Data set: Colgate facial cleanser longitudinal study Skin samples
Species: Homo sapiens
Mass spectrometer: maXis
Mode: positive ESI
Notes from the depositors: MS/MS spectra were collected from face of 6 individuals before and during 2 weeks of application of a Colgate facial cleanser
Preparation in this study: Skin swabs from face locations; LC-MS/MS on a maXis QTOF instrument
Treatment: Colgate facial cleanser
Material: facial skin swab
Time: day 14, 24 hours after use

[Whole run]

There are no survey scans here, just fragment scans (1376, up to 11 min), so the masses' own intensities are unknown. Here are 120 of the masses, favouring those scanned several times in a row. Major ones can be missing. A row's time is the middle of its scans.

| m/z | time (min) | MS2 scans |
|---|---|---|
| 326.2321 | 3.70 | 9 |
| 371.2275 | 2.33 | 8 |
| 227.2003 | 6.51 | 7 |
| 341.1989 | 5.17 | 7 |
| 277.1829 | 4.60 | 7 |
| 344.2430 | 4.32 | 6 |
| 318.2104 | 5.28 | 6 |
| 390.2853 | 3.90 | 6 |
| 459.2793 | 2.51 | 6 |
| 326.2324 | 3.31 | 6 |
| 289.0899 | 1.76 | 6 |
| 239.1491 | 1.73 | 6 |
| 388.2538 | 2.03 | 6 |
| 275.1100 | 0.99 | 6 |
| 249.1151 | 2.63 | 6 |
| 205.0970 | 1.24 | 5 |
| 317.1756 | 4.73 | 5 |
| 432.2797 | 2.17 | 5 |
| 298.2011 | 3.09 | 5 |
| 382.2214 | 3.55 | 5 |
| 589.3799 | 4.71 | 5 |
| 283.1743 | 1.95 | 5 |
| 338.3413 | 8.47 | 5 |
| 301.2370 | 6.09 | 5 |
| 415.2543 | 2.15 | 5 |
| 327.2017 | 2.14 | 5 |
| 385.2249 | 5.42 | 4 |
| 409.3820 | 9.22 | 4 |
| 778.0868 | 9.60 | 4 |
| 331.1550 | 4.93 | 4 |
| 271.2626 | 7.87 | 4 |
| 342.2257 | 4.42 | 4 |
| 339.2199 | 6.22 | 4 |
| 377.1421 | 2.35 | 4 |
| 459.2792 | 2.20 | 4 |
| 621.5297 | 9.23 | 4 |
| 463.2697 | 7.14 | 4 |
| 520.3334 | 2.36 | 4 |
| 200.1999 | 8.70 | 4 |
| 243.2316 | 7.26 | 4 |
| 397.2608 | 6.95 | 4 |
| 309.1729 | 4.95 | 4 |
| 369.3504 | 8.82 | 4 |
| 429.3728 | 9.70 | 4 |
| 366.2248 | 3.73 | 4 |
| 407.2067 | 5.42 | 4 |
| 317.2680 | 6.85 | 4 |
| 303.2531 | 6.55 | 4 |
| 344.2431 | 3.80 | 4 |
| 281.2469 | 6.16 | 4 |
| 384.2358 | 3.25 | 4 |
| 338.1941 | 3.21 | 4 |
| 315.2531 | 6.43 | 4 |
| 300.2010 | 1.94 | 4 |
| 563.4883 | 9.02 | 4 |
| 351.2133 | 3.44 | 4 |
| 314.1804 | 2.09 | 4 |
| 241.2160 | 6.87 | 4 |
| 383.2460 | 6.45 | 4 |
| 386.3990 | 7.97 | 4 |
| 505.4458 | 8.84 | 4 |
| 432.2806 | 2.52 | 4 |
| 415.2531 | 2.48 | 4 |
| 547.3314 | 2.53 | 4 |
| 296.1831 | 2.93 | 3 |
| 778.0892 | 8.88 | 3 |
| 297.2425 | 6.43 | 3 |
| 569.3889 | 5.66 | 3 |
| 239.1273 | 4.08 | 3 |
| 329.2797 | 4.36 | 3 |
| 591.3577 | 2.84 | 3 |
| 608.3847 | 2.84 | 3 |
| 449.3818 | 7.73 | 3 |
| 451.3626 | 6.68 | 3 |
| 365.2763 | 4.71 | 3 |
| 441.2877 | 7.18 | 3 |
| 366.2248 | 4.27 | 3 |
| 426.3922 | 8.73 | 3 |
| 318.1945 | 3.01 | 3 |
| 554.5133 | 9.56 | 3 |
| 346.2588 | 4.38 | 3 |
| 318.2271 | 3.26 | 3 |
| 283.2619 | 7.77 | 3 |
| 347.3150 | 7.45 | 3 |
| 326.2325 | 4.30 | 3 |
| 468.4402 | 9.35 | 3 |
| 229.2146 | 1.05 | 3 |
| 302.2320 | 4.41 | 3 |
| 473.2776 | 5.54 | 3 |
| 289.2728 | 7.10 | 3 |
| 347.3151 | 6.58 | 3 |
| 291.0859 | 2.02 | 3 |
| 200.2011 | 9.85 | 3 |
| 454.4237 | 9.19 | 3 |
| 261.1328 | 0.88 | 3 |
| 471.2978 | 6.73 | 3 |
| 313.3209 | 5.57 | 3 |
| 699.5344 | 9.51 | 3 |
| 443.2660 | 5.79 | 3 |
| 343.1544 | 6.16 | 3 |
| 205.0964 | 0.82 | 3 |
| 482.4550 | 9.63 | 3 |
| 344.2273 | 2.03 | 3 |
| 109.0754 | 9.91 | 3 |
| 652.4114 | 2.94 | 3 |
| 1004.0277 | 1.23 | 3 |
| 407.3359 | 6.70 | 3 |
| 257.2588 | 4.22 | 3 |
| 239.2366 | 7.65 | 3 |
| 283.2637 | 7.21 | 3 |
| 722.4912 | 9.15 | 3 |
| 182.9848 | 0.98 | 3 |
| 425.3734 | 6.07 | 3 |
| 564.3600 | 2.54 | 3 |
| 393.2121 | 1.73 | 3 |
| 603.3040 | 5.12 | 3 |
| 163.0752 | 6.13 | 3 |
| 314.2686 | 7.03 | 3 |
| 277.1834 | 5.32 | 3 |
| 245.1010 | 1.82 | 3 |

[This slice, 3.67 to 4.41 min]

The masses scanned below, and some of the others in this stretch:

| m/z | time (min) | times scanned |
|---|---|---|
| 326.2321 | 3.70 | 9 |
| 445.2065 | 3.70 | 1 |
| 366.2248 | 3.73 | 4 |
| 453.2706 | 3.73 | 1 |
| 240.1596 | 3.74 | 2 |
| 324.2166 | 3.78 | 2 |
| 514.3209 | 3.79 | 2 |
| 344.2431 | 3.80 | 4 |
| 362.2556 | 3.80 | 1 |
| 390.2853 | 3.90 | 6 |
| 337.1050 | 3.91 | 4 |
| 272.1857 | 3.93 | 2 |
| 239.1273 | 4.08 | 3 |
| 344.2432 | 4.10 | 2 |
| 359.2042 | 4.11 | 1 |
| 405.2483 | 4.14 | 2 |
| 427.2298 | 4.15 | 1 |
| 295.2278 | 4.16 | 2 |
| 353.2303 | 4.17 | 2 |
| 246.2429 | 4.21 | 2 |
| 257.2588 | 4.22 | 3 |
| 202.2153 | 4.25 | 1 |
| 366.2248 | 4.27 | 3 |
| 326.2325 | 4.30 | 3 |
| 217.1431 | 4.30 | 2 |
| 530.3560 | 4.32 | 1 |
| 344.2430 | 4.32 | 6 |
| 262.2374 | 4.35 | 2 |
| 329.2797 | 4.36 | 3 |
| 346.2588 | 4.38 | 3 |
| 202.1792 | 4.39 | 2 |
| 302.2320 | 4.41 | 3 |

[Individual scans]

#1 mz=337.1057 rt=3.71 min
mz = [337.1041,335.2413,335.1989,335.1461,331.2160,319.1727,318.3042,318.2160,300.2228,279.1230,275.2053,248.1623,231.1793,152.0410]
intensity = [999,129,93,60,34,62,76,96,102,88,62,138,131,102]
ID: Best ion formula, uncertain: C18H18NaO5+. Another ion of the same compound would help confirm this.

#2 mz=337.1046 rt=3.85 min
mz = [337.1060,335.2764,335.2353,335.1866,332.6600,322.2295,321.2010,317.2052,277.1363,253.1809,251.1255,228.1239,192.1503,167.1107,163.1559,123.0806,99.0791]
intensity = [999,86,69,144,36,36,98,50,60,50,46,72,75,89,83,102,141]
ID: Ion formula C18H18NaO5+; adduct and structure open. Another ion of the same compound would help confirm this.

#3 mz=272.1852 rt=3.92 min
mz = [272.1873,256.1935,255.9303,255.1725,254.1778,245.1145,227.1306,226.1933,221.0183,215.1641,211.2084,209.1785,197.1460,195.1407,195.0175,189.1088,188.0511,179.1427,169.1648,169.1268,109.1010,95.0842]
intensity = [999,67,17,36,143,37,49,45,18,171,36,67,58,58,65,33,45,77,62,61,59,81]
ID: Best ion formula, uncertain: C14H26NO4+. A better scan would help confirm this.

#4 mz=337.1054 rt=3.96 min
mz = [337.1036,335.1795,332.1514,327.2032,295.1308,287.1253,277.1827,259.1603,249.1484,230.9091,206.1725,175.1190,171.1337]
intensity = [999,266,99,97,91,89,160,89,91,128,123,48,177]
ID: Best ion formula, uncertain: C18H18NaO5+. Another ion of the same compound would help confirm this.

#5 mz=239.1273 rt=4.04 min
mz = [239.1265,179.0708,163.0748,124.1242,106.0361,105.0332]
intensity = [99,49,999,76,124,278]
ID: Likely formula C13H18O4 ([M+H]+, ion C13H19O4+). Confidence 0.90. Class: Benzene and substituted derivatives.
Peak formulas, by exact mass:
  105.0332: C7H5O+
  163.0748: C10H11O2+ loss of C3H8O2
  179.0708: C10H11O3+ loss of C3H8O
  239.1265: C13H19O4+ precursor
Possible structures for C13H18O4 [M+H]+ (probability):
  0.11 2-(1-hydroxypropan-2-yloxy)propyl benzoate, CC(CO)OC(C)COC(=O)c1ccccc1
  0.05 1-(1-hydroxypropan-2-yloxy)propan-2-yl benzoate, CC(CO)OCC(C)OC(=O)c1ccccc1
  0.04 2-(2-hydroxypropoxy)propyl benzoate, CC(O)COC(C)COC(=O)c1ccccc1
  0.80 other

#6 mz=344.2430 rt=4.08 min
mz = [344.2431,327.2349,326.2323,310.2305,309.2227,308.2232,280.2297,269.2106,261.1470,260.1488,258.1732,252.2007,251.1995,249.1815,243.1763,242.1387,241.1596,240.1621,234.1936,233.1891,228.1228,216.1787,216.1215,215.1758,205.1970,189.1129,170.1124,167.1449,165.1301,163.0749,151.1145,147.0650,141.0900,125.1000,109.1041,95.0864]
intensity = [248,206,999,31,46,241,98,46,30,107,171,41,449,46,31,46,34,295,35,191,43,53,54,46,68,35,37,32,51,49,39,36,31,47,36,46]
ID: Best ion formula, uncertain: C18H34NO5+. A better scan would help confirm this. Confidence 0.87.
Peak formulas, by exact mass:
  95.0864: C7H11+
  163.0749: C10H11O2+
  205.1970: C15H25+
  228.1228: C11H18NO4+
  233.1891: C16H25O+
  242.1387: C12H20NO4+
  251.1995: C16H27O2+ loss of C2H7NO3
  260.1488: C12H22NO5+ loss of C6H12
  269.2106: C16H29O3+ loss of C2H5NO2
  280.2297: C17H30NO2+ loss of CH2O2 + H2O
  308.2232: C18H30NO3+ loss of 2 H2O
  326.2323: C18H32NO4+ loss of H2O
  344.2431: C18H34NO5+ precursor

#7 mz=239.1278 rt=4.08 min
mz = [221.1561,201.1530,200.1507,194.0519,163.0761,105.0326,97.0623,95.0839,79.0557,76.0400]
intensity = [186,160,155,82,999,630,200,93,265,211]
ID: Likely formula C13H18O4 ([M+H]+, ion C13H19O4+). Confidence 0.73. Class: Benzene and substituted derivatives.
Peak formulas, by exact mass:
  105.0326: C7H5O+
  163.0761: C10H11O2+ loss of C3H8O2
Possible structures for C13H18O4 [M+H]+ (probability):
  0.14 2-(2-hydroxypropoxy)propyl benzoate, CC(O)COC(C)COC(=O)c1ccccc1
  0.05 2-(1-hydroxypropan-2-yloxy)propyl benzoate, CC(CO)OC(C)COC(=O)c1ccccc1
  0.03 1-(2-hydroxypropoxy)propan-2-yl benzoate, CC(O)COCC(C)OC(=O)c1ccccc1
  0.78 other

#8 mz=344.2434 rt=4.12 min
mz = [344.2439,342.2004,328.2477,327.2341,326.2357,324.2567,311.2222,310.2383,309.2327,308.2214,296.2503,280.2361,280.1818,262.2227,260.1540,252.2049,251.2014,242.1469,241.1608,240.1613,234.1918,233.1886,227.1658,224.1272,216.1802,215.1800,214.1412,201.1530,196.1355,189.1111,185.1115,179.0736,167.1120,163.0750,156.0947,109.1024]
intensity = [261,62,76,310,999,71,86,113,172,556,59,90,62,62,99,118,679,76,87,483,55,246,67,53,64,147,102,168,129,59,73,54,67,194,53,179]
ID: Likely formula C18H33NO5 ([M+H]+, ion C18H34NO5+). Confidence 0.83.
Peak formulas, by exact mass:
  109.1024: C8H13+
  163.0750: C10H11O2+
  189.1111: C9H17O4+
  215.1800: C16H23+
  227.1658: C13H23O3+
  233.1886: C16H25O+
  240.1613: C13H22NO3+
  241.1608: C17H21O+
  251.2014: C16H27O2+ loss of C2H7NO3
  308.2214: C18H30NO3+ loss of 2 H2O
  326.2357: C18H32NO4+ loss of H2O
  344.2439: C18H34NO5+ precursor

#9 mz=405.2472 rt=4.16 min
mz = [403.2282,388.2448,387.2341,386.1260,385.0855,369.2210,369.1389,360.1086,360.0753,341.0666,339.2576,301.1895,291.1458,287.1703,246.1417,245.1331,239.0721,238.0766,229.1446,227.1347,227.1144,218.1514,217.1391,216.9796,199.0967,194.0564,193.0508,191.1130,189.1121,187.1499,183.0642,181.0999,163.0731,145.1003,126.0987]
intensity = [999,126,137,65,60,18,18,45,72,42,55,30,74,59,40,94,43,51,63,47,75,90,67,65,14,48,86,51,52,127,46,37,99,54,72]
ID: Ion formula C20H37O8+; adduct and structure open. A better scan would help confirm this.

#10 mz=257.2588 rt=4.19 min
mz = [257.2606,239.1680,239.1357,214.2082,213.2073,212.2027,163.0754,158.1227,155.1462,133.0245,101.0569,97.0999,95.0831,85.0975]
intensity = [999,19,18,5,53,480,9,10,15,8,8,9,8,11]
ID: Tentatively N-[3-(dimethylamino)propyl]decanamide, CCCCCCCCCC(=O)NCCCN(C)C (C15H32N2O, [M+H]+). A better scan would help confirm this. Confidence 0.64.
Peak formulas, by exact mass:
  212.2027: C13H26NO+ loss of C2H7N
  257.2606: C15H33N2O+ precursor
Possible structures for C15H32N2O [M+H]+ (probability):
  0.64 N-[3-(dimethylamino)propyl]decanamide, CCCCCCCCCC(=O)NCCCN(C)C
  0.36 other

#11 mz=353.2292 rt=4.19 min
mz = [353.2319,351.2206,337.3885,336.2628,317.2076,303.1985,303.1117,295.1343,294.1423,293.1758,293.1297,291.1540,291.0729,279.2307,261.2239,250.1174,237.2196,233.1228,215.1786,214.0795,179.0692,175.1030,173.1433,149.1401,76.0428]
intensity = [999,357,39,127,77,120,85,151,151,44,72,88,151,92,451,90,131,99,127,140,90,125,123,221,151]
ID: Best ion formula, uncertain: C20H33O5+. A better scan would help confirm this. Much of the strong signal is not assigned to this ion.

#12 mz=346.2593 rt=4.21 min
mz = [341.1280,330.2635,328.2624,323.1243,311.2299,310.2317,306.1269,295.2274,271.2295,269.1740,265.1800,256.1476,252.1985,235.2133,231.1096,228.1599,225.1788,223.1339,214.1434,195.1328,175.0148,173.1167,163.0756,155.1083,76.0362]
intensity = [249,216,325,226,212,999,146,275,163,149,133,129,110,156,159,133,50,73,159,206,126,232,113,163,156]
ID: Ion formula C18H36NO5+; adduct and structure open. A better scan would help confirm this. Much of the strong signal is not assigned to this ion.

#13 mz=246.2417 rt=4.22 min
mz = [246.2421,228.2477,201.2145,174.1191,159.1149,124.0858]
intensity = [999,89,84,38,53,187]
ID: Best ion formula, uncertain: C14H32NO2+.

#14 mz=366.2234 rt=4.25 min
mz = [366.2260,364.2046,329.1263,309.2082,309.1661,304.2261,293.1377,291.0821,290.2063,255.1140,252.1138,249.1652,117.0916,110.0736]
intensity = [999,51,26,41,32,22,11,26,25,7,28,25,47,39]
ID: Best ion formula, uncertain: C18H33NNaO5+. Another ion of the same compound would help confirm this. Confidence 0.84.
Peak formulas, by exact mass:
  117.0916: C6H13O2+
  293.1377: C14H22NaO5+ loss of C4H11N
  304.2261: C17H31NNaO2+ loss of CH2O3
  309.1661: C15H26NaO5+ loss of C3H7N
  309.2082: C18H29O4+
  366.2260: C18H33NNaO5+ precursor

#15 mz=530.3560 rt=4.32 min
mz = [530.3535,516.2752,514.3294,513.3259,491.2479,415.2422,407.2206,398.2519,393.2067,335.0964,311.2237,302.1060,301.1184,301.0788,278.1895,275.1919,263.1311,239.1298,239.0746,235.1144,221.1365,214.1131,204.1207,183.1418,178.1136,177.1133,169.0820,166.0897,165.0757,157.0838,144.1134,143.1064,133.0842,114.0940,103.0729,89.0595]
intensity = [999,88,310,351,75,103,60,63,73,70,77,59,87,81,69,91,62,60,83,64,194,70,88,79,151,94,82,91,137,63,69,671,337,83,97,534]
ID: Best ion formula, uncertain: C24H52NO11+. A better scan would help confirm this.

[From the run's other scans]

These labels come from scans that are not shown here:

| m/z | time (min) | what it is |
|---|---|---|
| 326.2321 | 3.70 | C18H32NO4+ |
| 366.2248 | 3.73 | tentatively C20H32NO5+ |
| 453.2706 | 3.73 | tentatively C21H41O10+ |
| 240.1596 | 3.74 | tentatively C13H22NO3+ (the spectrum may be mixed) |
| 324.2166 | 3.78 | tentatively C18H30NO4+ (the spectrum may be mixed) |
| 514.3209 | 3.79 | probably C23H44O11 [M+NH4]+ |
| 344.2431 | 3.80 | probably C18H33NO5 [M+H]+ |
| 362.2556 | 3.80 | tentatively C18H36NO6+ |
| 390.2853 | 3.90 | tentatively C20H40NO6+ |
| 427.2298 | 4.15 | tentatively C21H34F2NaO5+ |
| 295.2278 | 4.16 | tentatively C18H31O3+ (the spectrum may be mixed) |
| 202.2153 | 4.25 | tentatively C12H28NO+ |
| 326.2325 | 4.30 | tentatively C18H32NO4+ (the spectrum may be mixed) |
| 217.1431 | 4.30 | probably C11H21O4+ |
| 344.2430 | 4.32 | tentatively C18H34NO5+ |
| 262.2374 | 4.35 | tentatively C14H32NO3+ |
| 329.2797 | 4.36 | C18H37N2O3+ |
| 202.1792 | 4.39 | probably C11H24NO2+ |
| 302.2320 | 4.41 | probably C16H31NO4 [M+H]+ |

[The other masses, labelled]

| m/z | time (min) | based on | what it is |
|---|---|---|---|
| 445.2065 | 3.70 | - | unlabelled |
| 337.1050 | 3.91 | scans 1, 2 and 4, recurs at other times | tentatively C18H18NaO5+ (perhaps background, or a peak's tail) |
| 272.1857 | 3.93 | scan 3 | tentatively C14H26NO4+ |
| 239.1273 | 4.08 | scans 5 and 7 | probably C13H18O4 [M+H]+ |
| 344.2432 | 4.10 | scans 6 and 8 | probably C18H33NO5 [M+H]+ |
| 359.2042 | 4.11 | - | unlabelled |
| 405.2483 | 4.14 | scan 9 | probably C20H37O8+ |
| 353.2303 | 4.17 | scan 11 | tentatively C20H33O5+ (the spectrum may be mixed) |
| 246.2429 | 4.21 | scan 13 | tentatively C14H32NO2+ |
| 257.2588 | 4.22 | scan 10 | tentatively N-[3-(dimethylamino)propyl]decanamide, C15H32N2O [M+H]+, usually a lab contaminant |
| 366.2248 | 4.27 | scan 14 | tentatively C18H33NNaO5+ |
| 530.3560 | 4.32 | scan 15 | tentatively C24H52NO11+ |
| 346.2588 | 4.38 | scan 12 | probably C18H36NO5+ (the spectrum may be mixed) |